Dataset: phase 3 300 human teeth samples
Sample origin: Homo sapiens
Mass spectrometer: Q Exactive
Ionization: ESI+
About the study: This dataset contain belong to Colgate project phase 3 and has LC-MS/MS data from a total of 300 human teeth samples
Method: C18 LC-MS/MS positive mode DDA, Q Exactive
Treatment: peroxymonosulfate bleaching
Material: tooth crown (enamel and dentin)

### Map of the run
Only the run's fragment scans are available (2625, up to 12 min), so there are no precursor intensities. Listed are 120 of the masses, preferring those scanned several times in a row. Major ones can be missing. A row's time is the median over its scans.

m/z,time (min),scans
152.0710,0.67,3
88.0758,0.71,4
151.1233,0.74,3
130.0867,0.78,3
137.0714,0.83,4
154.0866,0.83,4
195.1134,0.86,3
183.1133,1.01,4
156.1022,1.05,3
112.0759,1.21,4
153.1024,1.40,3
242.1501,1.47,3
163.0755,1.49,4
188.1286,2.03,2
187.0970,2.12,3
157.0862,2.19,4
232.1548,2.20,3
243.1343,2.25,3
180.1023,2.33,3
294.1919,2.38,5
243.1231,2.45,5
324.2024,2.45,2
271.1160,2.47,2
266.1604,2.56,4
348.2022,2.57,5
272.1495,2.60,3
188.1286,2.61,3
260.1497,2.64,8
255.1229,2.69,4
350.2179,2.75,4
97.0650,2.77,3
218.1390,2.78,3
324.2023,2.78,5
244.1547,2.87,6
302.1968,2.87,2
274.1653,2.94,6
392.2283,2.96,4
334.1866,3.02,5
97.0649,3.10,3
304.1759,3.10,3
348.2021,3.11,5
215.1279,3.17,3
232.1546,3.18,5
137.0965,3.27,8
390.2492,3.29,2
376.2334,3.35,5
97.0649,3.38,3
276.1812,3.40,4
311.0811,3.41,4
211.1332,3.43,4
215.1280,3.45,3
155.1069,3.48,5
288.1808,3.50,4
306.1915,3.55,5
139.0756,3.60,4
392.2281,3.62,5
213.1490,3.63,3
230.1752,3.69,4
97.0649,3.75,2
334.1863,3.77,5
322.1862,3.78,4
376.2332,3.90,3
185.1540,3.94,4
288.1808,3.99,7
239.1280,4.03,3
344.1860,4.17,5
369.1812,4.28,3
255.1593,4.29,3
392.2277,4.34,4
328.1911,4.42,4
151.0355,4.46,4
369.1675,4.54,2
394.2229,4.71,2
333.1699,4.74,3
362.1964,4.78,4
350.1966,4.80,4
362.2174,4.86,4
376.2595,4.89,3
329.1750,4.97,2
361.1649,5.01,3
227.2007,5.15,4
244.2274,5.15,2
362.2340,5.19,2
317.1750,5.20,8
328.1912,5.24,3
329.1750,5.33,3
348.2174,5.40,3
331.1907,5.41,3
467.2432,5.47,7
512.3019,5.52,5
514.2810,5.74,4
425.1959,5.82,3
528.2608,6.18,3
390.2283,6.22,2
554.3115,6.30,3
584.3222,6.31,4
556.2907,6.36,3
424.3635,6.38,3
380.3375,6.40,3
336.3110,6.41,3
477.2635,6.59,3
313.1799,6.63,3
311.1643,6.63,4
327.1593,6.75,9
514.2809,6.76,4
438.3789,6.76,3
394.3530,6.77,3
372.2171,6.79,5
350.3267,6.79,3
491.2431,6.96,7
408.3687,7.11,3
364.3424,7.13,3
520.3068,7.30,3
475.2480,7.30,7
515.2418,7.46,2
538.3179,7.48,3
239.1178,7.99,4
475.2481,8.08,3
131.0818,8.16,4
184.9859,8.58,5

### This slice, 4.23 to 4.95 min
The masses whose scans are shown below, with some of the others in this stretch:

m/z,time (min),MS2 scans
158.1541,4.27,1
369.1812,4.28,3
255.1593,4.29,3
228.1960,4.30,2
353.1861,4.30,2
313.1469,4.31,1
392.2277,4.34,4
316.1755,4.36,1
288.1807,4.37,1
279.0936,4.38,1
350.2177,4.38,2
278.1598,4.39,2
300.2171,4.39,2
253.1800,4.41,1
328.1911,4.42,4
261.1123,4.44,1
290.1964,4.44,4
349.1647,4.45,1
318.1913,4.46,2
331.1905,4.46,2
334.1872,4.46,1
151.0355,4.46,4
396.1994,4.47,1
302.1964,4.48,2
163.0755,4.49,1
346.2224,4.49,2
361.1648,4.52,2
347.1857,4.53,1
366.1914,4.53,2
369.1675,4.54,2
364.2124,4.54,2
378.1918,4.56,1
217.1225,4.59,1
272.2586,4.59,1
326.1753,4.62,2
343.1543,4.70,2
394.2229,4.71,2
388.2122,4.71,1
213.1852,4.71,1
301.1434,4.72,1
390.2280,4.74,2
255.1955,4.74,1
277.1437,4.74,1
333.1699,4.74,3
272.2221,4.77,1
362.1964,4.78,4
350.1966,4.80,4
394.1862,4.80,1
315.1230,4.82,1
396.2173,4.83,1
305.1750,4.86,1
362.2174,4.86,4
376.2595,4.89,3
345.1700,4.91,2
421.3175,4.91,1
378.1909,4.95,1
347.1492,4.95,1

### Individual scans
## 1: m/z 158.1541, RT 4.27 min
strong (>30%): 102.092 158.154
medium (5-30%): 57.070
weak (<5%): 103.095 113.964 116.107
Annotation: C9H20NO+; most likely C9H19NO as [M+H]+. No structure assigned. Confidence 0.98.
Fragment ions:
57.070 = C4H9+ (loss of C5H11NO)
102.092 = C5H12NO+ (loss of C4H8)
158.154 = C9H20NO+ precursor

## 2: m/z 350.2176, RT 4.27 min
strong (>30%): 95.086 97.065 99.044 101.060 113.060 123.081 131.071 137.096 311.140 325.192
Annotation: C16H32NO7+; most likely C16H28O7 as [M+NH4]+. No structure assigned. Confidence 0.96.
Fragment ions:
95.086 = C7H11+
97.065 = C6H9O+
99.044 = C5H7O2+
101.060 = C5H9O2+
113.060 = C6H9O2+
131.071 = C6H11O3+
137.096 = C9H13O+

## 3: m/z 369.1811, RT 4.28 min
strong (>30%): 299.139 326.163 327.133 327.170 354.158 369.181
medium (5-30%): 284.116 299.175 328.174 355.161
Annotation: C21H25N2O4+; most likely C21H24N2O4 as [M+H]+. No structure assigned. Confidence 0.99.
Fragment ions:
284.116 = C16H16N2O3+•
299.139 = C17H19N2O3+ (loss of C4H6O)
299.175 = C18H23N2O2+ (loss of C3H2O2)
326.163 = C19H22N2O3+•
327.170 = C19H23N2O3+ (loss of C2H2O)
354.158 = C20H22N2O4+•
369.181 = C21H25N2O4+ precursor

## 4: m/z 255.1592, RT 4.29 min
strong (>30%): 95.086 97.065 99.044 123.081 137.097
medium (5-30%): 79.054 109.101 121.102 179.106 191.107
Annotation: Ion formula C14H23O4+; adduct and structure open. Confidence 0.99.
Fragment ions:
79.054 = C6H7+ (loss of C8H16O4)
95.086 = C7H11+ (loss of C7H12O4)
97.065 = C6H9O+ (loss of C8H14O3)
99.044 = C5H7O2+ (loss of C9H16O2)
109.101 = C8H13+ (loss of C6H10O4)
121.102 = C9H13+ (loss of C5H10O4)
137.097 = C9H13O+ (loss of C5H10O3)
179.106 = C11H15O2+ (loss of C3H8O2)
191.107 = C12H15O2+

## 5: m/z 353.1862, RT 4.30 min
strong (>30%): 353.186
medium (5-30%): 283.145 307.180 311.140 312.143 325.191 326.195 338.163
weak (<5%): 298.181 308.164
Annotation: C21H25N2O3+; most likely C21H24N2O3 as [M+H]+. No structure assigned. Confidence 0.96.
Fragment ions:
283.145 = C17H19N2O2+ (loss of C4H6O)
298.181 = C19H24NO2+ (loss of C2HNO)
307.180 = C20H23N2O+ (loss of CH2O2)
308.164 = C20H22NO2+ (loss of CH3NO)
311.140 = C18H19N2O3+ (loss of C3H6)
325.191 = C20H25N2O2+ (loss of CO)
338.163 = C20H22N2O3+•
353.186 = C21H25N2O3+ precursor

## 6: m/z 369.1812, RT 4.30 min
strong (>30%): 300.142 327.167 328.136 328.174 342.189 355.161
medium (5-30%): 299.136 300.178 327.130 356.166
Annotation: C21H25N2O4+; most likely C21H24N2O4 as [M+H]+. No structure assigned. Much of the strong signal is not assigned to this ion.

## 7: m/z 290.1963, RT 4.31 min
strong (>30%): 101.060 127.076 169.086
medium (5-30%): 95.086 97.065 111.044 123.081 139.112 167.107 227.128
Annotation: C14H28NO5+; most likely C14H24O5 as [M+NH4]+. No structure assigned. Confidence 0.91.
Fragment ions:
95.086 = C7H11+ (loss of C7H17NO5)
97.065 = C6H9O+ (loss of C8H19NO4)
101.060 = C5H9O2+ (loss of C9H19NO3)
111.044 = C6H7O2+
127.076 = C7H11O2+ (loss of C7H17NO3)
139.112 = C9H15O+ (loss of C5H13NO4)
227.128 = C12H19O4+

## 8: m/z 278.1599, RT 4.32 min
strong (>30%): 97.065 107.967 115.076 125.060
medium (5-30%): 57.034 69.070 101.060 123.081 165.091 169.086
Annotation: C12H24NO6+; most likely C12H20O6 as [M+NH4]+. No structure assigned. Confidence 0.90.
Fragment ions:
57.034 = C3H5O+
69.070 = C5H9+
97.065 = C6H9O+ (loss of C6H15NO5)
101.060 = C5H9O2+ (loss of C7H15NO4)
115.076 = C6H11O2+ (loss of C6H13NO4)
125.060 = C7H9O2+
165.091 = C10H13O2+
169.086 = C9H13O3+

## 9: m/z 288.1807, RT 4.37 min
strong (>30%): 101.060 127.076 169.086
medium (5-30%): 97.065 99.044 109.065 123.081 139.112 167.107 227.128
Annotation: C14H26NO5+; most likely C14H22O5 as [M+NH4]+. No structure assigned. Confidence 0.76.
Fragment ions:
97.065 = C6H9O+ (loss of C8H17NO4)
99.044 = C5H7O2+ (loss of C9H19NO3)
101.060 = C5H9O2+ (loss of C9H17NO3)
109.065 = C7H9O+ (loss of C7H17NO4)
127.076 = C7H11O2+ (loss of C7H15NO3)
139.112 = C9H15O+ (loss of C5H11NO4)
167.107 = C10H15O2+ (loss of C4H11NO3)
169.086 = C9H13O3+ (loss of C5H13NO2)
227.128 = C12H19O4+ (loss of C2H7NO)

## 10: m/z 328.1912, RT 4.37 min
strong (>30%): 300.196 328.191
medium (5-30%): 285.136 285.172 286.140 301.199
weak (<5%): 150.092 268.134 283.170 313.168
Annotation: Ion formula C20H26NO3+; adduct and structure open. Confidence 1.00.
Fragment ions:
150.092 = C9H12NO+ (loss of C11H14O2)
268.134 = C17H18NO2+ (loss of C3H8O)
283.170 = C19H23O2+ (loss of CH3NO)
285.136 = C17H19NO3+•
285.172 = C18H23NO2+•
300.196 = C19H26NO2+ (loss of CO)
328.191 = C20H26NO3+ precursor

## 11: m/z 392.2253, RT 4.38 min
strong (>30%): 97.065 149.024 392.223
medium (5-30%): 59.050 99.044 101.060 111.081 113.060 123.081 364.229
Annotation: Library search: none. Ranked ion formulas (unconfirmed): C22H34NO3S+ 0.51. Top candidate: [M+H]+ of C22H33NO3S. Under C22H34NO3S+: fragments: 149.024 C8H5O3+, 113.060 C6H9O2+, 111.081 C7H11O+, 101.060 C5H9O2+, 99.044 C5H7O2+, 97.065 C6H9O+, 59.050 C3H7O+.

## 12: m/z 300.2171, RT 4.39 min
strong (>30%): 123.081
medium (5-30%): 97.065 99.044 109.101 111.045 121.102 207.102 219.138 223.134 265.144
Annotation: Tentative composition C16H30NO4+. Confidence 0.85.
Fragment ions:
97.065 = C6H9O+
99.044 = C5H7O2+
109.101 = C8H13+ (loss of C8H17NO4)
111.045 = C6H7O2+ (loss of C10H23NO2)
121.102 = C9H13+ (loss of C7H17NO4)
219.138 = C14H19O2+
223.134 = C13H19O3+

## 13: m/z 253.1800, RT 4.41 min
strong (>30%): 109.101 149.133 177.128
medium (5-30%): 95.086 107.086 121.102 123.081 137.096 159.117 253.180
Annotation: C15H25O3+; most likely C15H24O3 as [M+H]+. No structure assigned. Confidence 0.89.
Fragment ions:
95.086 = C7H11+ (loss of C8H14O3)
107.086 = C8H11+ (loss of C7H14O3)
109.101 = C8H13+ (loss of C7H12O3)
121.102 = C9H13+ (loss of C6H12O3)
137.096 = C9H13O+ (loss of C6H12O2)
149.133 = C11H17+ (loss of C4H8O3)
159.117 = C12H15+
177.128 = C12H17O+ (loss of C3H8O2)
253.180 = C15H25O3+ precursor

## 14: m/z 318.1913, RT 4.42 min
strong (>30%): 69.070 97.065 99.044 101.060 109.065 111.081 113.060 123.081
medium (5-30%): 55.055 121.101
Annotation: Ion formula C15H28NO6+; adduct and structure open. Confidence 0.96.
Fragment ions:
55.055 = C4H7+
69.070 = C5H9+
97.065 = C6H9O+
99.044 = C5H7O2+
101.060 = C5H9O2+
109.065 = C7H9O+
111.081 = C7H11O+
113.060 = C6H9O2+
121.101 = C9H13+ (loss of C6H15NO6)

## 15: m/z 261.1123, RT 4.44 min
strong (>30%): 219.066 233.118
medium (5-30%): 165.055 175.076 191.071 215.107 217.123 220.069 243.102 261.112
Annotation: Ion formula C15H17O4+; adduct and structure open. Confidence 1.00.
Fragment ions:
165.055 = C9H9O3+ (loss of C6H8O)
175.076 = C11H11O2+ (loss of C4H6O2)
191.071 = C11H11O3+ (loss of C4H6O)
215.107 = C14H15O2+ (loss of CH2O2)
217.123 = C14H17O2+ (loss of CO2)
219.066 = C12H11O4+ (loss of C3H6)
233.118 = C14H17O3+ (loss of CO)
243.102 = C15H15O3+ (loss of H2O)
261.112 = C15H17O4+ precursor

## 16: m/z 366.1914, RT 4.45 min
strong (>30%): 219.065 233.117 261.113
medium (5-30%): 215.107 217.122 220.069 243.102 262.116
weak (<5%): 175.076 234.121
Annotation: C19H28NO6+; most likely C19H24O6 as [M+NH4]+. No structure assigned. Confidence 0.98.
Fragment ions:
175.076 = C11H11O2+ (loss of C8H17NO4)
215.107 = C14H15O2+ (loss of C5H13NO4)
219.065 = C12H11O4+ (loss of C7H17NO2)
233.117 = C14H17O3+ (loss of C5H11NO3)
261.113 = C15H17O4+ (loss of C4H11NO2)

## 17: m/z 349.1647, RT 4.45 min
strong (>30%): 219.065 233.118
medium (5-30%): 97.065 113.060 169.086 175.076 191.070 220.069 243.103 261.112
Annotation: Ion formula C19H25O6+; adduct and structure open. Confidence 1.00.
Fragment ions:
97.065 = C6H9O+
113.060 = C6H9O2+
169.086 = C9H13O3+ (loss of C10H12O3)
175.076 = C11H11O2+ (loss of C8H14O4)
191.070 = C11H11O3+ (loss of C8H14O3)
219.065 = C12H11O4+ (loss of C7H14O2)
233.118 = C14H17O3+ (loss of C5H8O3)
243.103 = C15H15O3+ (loss of C4H10O3)
261.112 = C15H17O4+ (loss of C4H8O2)

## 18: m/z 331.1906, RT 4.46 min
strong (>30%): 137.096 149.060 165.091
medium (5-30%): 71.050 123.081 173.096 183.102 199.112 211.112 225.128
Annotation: Ion formula C20H27O4+; adduct and structure open. Confidence 1.00.
Fragment ions:
71.050 = C4H7O+
137.096 = C9H13O+ (loss of C11H14O3)
149.060 = C9H9O2+ (loss of C11H18O2)
165.091 = C10H13O2+ (loss of C10H14O2)
173.096 = C12H13O+ (loss of C8H14O3)
183.102 = C10H15O3+ (loss of C10H12O)
199.112 = C14H15O+ (loss of C6H12O3)
211.112 = C15H15O+ (loss of C5H12O3)
225.128 = C16H17O+ (loss of C4H10O3)

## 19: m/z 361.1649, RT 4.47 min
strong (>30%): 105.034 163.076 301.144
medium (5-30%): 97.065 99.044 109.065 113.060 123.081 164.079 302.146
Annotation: Ion formula C20H25O6+; adduct and structure open. Confidence 1.00.
Fragment ions:
97.065 = C6H9O+
99.044 = C5H7O2+
105.034 = C7H5O+
109.065 = C7H9O+
113.060 = C6H9O2+
163.076 = C10H11O2+ (loss of C10H14O4)
301.144 = C18H21O4+ (loss of C2H4O2)

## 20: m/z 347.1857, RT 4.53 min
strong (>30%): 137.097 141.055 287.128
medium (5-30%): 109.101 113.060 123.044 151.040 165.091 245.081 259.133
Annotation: Ion formula C20H27O5+; adduct and structure open. Confidence 0.98.
Fragment ions:
109.101 = C8H13+
113.060 = C6H9O2+
123.044 = C7H7O2+
137.097 = C9H13O+
141.055 = C7H9O3+
151.040 = C8H7O3+ (loss of C12H20O2)
165.091 = C10H13O2+ (loss of C10H14O3)
245.081 = C14H13O4+ (loss of C6H14O)
259.133 = C16H19O3+ (loss of C4H8O2)
287.128 = C17H19O4+ (loss of C3H8O)

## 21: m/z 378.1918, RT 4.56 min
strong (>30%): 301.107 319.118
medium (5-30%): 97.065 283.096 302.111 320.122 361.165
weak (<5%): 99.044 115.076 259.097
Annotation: C20H28NO6+; most likely C20H24O6 as [M+NH4]+. No structure assigned. Confidence 0.95.
Fragment ions:
97.065 = C6H9O+
99.044 = C5H7O2+
283.096 = C17H15O4+
301.107 = C17H17O5+
319.118 = C17H19O6+ (loss of C3H9N)
361.165 = C20H25O6+ (loss of NH3)

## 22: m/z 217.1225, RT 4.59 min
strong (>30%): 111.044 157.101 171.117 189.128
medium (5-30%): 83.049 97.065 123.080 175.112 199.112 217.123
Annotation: Ion formula C14H17O2+; adduct and structure open. Confidence 1.00.
Fragment ions:
83.049 = C5H7O+ (loss of C9H10O)
97.065 = C6H9O+ (loss of C8H8O)
111.044 = C6H7O2+ (loss of C8H10)
157.101 = C12H13+ (loss of C2H4O2)
171.117 = C13H15+ (loss of CH2O2)
175.112 = C12H15O+ (loss of C2H2O)
189.128 = C13H17O+ (loss of CO)
199.112 = C14H15O+ (loss of H2O)
217.123 = C14H17O2+ precursor

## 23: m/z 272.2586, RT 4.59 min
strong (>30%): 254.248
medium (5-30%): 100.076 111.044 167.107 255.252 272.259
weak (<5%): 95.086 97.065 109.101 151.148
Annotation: C16H34NO2+; most likely C16H33NO2 as [M+H]+. No structure assigned. Confidence 0.78.
Fragment ions:
100.076 = C5H10NO+ (loss of C11H24O)
254.248 = C16H32NO+ (loss of H2O)
272.259 = C16H34NO2+ precursor
Chance of each structure for C16H33NO2 [M+H]+:
CCCCCCCCCCCCN1CCOC(O)C1 (in silico) (0.11)
something else (0.89)

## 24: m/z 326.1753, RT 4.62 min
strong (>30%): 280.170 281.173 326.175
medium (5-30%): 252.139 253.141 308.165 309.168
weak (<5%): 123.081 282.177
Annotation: Ion formula C20H24NO3+; adduct and structure open. Confidence 0.97.
Fragment ions:
252.139 = C17H18NO+ (loss of C3H6O2)
280.170 = C19H22NO+ (loss of CH2O2)
308.165 = C20H22NO2+ (loss of H2O)
326.175 = C20H24NO3+ precursor

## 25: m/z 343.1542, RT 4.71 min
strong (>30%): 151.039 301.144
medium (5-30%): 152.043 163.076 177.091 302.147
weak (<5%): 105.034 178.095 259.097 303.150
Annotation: Ion formula C20H23O5+; adduct and structure open. Confidence 1.00. Likely class: Benzene and substituted derivatives.
Fragment ions:
105.034 = C7H5O+
151.039 = C8H7O3+ (loss of C12H16O2)
163.076 = C10H11O2+ (loss of C10H12O3)
177.091 = C11H13O2+ (loss of C9H10O3)
259.097 = C15H15O4+ (loss of C5H8O)
301.144 = C18H21O4+ (loss of C2H2O)

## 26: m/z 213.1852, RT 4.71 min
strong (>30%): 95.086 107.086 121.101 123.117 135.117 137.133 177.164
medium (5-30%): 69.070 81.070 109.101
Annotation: C13H25O2+; most likely C13H24O2 as [M+H]+. No structure assigned. Confidence 0.98.
Fragment ions:
69.070 = C5H9+ (loss of C8H16O2)
81.070 = C6H9+ (loss of C7H16O2)
95.086 = C7H11+ (loss of C6H14O2)
107.086 = C8H11+
109.101 = C8H13+ (loss of C5H12O2)
123.117 = C9H15+ (loss of C4H10O2)
135.117 = C10H15+
137.133 = C10H17+ (loss of C3H8O2)
177.164 = C13H21+ (loss of 2 H2O)

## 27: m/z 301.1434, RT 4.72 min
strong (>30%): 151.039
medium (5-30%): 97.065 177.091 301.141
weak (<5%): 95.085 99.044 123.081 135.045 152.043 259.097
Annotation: C18H21O4+; most likely C18H20O4 as [M+H]+. No structure assigned. Confidence 0.97. Likely class: Benzene and substituted derivatives.
Fragment ions:
97.065 = C6H9O+
151.039 = C8H7O3+ (loss of C10H14O)
177.091 = C11H13O2+ (loss of C7H8O2)
259.097 = C15H15O4+ (loss of C3H6)
301.141 = C18H21O4+ precursor

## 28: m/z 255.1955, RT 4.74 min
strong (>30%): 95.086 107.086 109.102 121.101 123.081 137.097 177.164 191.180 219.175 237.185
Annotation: Ion formula C15H27O3+; adduct and structure open. Confidence 1.00.
Fragment ions:
95.086 = C7H11+ (loss of C8H16O3)
107.086 = C8H11+ (loss of C7H16O3)
109.102 = C8H13+ (loss of C7H14O3)
121.101 = C9H13+ (loss of C6H14O3)
137.097 = C9H13O+ (loss of C6H14O2)
177.164 = C13H21+ (loss of C2H6O3)
191.180 = C14H23+ (loss of CH2O2 + H2O)
219.175 = C15H23O+ (loss of 2 H2O)
237.185 = C15H25O2+ (loss of H2O)

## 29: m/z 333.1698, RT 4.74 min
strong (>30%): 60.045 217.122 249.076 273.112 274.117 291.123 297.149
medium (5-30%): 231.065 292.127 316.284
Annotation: C19H25O5+; most likely C19H24O5 as [M+H]+. No structure assigned. Confidence 0.95.
Fragment ions:
217.122 = C14H17O2+ (loss of C5H8O3)
231.065 = C13H11O4+ (loss of C6H14O)
249.076 = C13H13O5+ (loss of C6H12)
273.112 = C16H17O4+ (loss of C3H8O)
291.123 = C16H19O5+ (loss of C3H6)
297.149 = C19H21O3+ (loss of 2 H2O)

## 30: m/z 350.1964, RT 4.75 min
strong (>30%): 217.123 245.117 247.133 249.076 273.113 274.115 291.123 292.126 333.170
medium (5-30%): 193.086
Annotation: Elutes with scan 29, and together they fit one molecule, C19H24O5, as [M+H]+ there and [M+NH4]+ here. The ion is then C19H28NO5+.
Fragment ions:
193.086 = C11H13O3+ (loss of C8H15NO2)
217.123 = C14H17O2+ (loss of C5H11NO3)
245.117 = C15H17O3+ (loss of C4H11NO2)
247.133 = C15H19O3+ (loss of C4H9NO2)
249.076 = C13H13O5+ (loss of C6H15N)
273.113 = C16H17O4+
291.123 = C16H19O5+ (loss of C3H9N)
333.170 = C19H25O5+ (loss of NH3)

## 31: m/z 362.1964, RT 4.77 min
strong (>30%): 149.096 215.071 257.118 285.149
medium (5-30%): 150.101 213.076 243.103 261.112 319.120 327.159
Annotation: C20H28NO5+; most likely C20H24O5 as [M+NH4]+. No structure assigned. Confidence 0.99.
Fragment ions:
149.096 = C10H13O+
213.076 = C10H13O5+ (loss of C10H15N)
215.071 = C13H11O3+ (loss of C7H17NO2)
243.103 = C15H15O3+ (loss of C5H13NO2)
257.118 = C16H17O3+ (loss of C4H11NO2)
261.112 = C15H17O4+ (loss of C5H11NO)
285.149 = C18H21O3+ (loss of C2H7NO2)
327.159 = C20H23O4+ (loss of H2O + NH3)

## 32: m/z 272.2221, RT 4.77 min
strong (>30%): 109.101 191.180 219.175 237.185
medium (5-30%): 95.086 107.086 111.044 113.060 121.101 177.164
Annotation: C15H30NO3+; most likely C15H26O3 as [M+NH4]+. No structure assigned. Confidence 0.97.
Fragment ions:
95.086 = C7H11+ (loss of C8H19NO3)
107.086 = C8H11+
109.101 = C8H13+ (loss of C7H17NO3)
111.044 = C6H7O2+
113.060 = C6H9O2+ (loss of C9H21NO)
121.101 = C9H13+
177.164 = C13H21+
191.180 = C14H23+
219.175 = C15H23O+ (loss of 2 H2O + NH3)
237.185 = C15H25O2+ (loss of H2O + NH3)

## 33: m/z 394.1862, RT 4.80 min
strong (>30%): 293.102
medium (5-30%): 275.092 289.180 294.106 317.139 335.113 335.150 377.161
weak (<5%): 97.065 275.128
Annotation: C20H28NO7+; most likely C20H24O7 as [M+NH4]+. No structure assigned. Confidence 0.98.
Fragment ions:
97.065 = C6H9O+
275.092 = C15H15O5+ (loss of C5H13NO2)
275.128 = C16H19O4+ (loss of C4H9NO3)
289.180 = C18H25O3+ (loss of C2H3NO4)
293.102 = C15H17O6+ (loss of C5H11NO)
317.139 = C18H21O5+ (loss of C2H7NO2)
335.113 = C17H19O7+ (loss of C3H9N)
335.150 = C18H23O6+ (loss of C2H5NO)
377.161 = C20H25O7+ (loss of NH3)

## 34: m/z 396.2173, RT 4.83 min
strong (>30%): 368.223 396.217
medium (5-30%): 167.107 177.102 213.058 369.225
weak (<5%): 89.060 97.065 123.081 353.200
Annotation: Ion formula C24H30NO4+; adduct and structure open. Confidence 0.99.
Fragment ions:
97.065 = C6H9O+
167.107 = C10H15O2+
353.200 = C22H27NO3+•
368.223 = C23H30NO3+ (loss of CO)
396.217 = C24H30NO4+ precursor

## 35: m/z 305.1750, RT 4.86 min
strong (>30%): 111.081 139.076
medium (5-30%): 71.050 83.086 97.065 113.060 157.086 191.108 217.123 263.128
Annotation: Ion formula C18H25O4+; adduct and structure open. Confidence 0.91.
Fragment ions:
71.050 = C4H7O+
83.086 = C6H11+
97.065 = C6H9O+
111.081 = C7H11O+ (loss of C11H14O3)
113.060 = C6H9O2+ (loss of C12H16O2)
139.076 = C8H11O2+ (loss of C10H14O2)
157.086 = C8H13O3+ (loss of C10H12O)
191.108 = C12H15O2+ (loss of C6H10O2)
217.123 = C14H17O2+ (loss of C4H8O2)
263.128 = C15H19O4+ (loss of C3H6)

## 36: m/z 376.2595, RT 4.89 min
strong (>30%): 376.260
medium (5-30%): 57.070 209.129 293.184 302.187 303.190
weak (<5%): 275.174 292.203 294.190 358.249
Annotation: [M+H]+ of C21H33N3O3; best candidate, uncertain: CC(C)(C)C(=O)Nc1cc(NC(=O)C(C)(C)C)cc(NC(=O)C(C)(C)C)c1. A better scan would help confirm this. Confidence 0.50.
Fragment ions:
57.070 = C4H9+
209.129 = C11H17N2O2+ (loss of C10H17NO)
292.203 = C16H26N3O2+ (loss of C5H8O)
302.187 = C17H24N3O2+ (loss of C4H10O)
358.249 = C21H32N3O2+ (loss of H2O)
376.260 = C21H34N3O3+ precursor
Chance of each structure for C21H33N3O3 [M+H]+:
CC(C)(C)C(=O)Nc1cc(NC(=O)C(C)(C)C)cc(NC(=O)C(C)(C)C)c1 (0.50)
N-[3,5-bis(2-methylbutanoylamino)phenyl]-2-methylbutanamide, CCC(C)C(=O)Nc1cc(NC(=O)C(C)CC)cc(NC(=O)C(C)CC)c1 (0.09)
CC(C)(C)C(=O)Nc1ccc(NC(=O)C(C)(C)C)c(NC(=O)C(C)(C)C)c1 (0.03)
something else (0.38)

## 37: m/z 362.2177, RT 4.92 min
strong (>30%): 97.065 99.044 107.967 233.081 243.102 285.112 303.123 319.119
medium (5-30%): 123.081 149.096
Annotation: Tentative composition C17H32NO7+. Much of the strong signal is not assigned to this ion.

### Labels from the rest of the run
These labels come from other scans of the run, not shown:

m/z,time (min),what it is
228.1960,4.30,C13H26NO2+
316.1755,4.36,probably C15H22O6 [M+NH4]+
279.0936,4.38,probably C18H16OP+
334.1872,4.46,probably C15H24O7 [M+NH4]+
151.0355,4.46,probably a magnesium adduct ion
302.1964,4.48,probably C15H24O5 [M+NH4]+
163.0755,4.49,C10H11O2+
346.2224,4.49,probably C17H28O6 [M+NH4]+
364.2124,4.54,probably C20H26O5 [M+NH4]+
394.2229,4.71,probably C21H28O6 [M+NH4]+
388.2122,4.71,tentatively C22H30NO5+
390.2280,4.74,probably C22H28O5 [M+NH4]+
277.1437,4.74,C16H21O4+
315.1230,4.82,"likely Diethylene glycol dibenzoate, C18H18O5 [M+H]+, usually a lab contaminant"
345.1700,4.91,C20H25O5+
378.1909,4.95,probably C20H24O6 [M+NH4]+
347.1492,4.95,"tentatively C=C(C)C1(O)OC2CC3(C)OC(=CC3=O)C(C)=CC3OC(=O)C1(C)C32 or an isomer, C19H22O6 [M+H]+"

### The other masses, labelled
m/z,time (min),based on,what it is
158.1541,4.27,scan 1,probably C9H19NO [M+H]+
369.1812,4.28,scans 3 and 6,probably C21H24N2O4 [M+H]+
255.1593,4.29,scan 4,C14H23O4+
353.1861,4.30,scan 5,probably C21H24N2O3 [M+H]+
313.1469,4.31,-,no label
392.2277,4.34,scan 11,no label
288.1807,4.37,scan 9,probably C14H22O5 [M+NH4]+
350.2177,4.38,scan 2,probably C16H28O7 [M+NH4]+
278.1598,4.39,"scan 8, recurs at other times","probably C12H20O6 [M+NH4]+ (perhaps background, or a peak's tail)"
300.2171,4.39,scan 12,tentatively C16H30NO4+
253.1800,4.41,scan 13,probably C15H24O3 [M+H]+
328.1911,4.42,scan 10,C20H26NO3+
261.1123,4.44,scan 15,C15H17O4+
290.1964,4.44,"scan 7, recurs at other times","probably C14H24O5 [M+NH4]+ (perhaps background, or a peak's tail)"
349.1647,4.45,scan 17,C19H25O6+
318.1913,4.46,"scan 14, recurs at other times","C15H28NO6+ (perhaps background, or a peak's tail)"
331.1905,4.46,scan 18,C20H27O4+
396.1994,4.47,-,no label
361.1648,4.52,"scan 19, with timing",probably [M+H]+ of the molecule that gives 378.1918 (C20H24O6)
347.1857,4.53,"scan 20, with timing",probably [M+H]+ of the molecule that gives 364.2124 (C20H26O5)
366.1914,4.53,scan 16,probably C19H24O6 [M+NH4]+
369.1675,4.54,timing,probably [M+Na]+ of the molecule that gives 364.2124 (C20H26O5)
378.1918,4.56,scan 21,probably C20H24O6 [M+NH4]+
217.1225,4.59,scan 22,C14H17O2+
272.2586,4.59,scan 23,probably C16H33NO2 [M+H]+
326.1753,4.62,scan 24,C20H24NO3+
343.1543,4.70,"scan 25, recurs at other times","C20H23O5+ (perhaps background, or a peak's tail)"
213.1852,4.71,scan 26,probably C13H24O2 [M+H]+
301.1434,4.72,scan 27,probably C18H20O4 [M+H]+
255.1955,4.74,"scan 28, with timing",probably [M+H]+ of the molecule that gives 272.2221 (C15H26O3)
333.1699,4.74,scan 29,probably C19H24O5 [M+H]+
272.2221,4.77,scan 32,probably C15H26O3 [M+NH4]+
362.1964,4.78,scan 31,probably C20H24O5 [M+NH4]+
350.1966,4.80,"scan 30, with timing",probably [M+NH4]+ of the molecule that gives 333.1699 (C19H24O5)
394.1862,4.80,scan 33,probably C20H24O7 [M+NH4]+
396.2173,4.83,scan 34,C24H30NO4+
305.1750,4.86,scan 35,C18H25O4+
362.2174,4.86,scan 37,tentatively C17H32NO7+ (the spectrum may be mixed)
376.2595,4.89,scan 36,"tentatively CC(C)(C)C(=O)Nc1cc(NC(=O)C(C)(C)C)cc(NC(=O)C(C)(C)C)c1, C21H33N3O3 [M+H]+, usually a lab contaminant"
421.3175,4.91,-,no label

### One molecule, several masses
- At 4.54 min, 3 masses probably come from one molecule, C20H26O5: 364.2124 [M+NH4]+, 347.1857 [M+H]+ and 369.1675 [M+Na]+.
- At 4.56 min, 2 masses probably come from one molecule, C20H24O6: 378.1918 [M+NH4]+ and 361.1648 [M+H]+.
- At 4.74 min, 2 masses probably come from one molecule, C19H24O5: 333.1699 [M+H]+ and 350.1966 [M+NH4]+.
- At 4.77 min, 2 masses probably come from one molecule, C15H26O3: 272.2221 [M+NH4]+ and 255.1955 [M+H]+.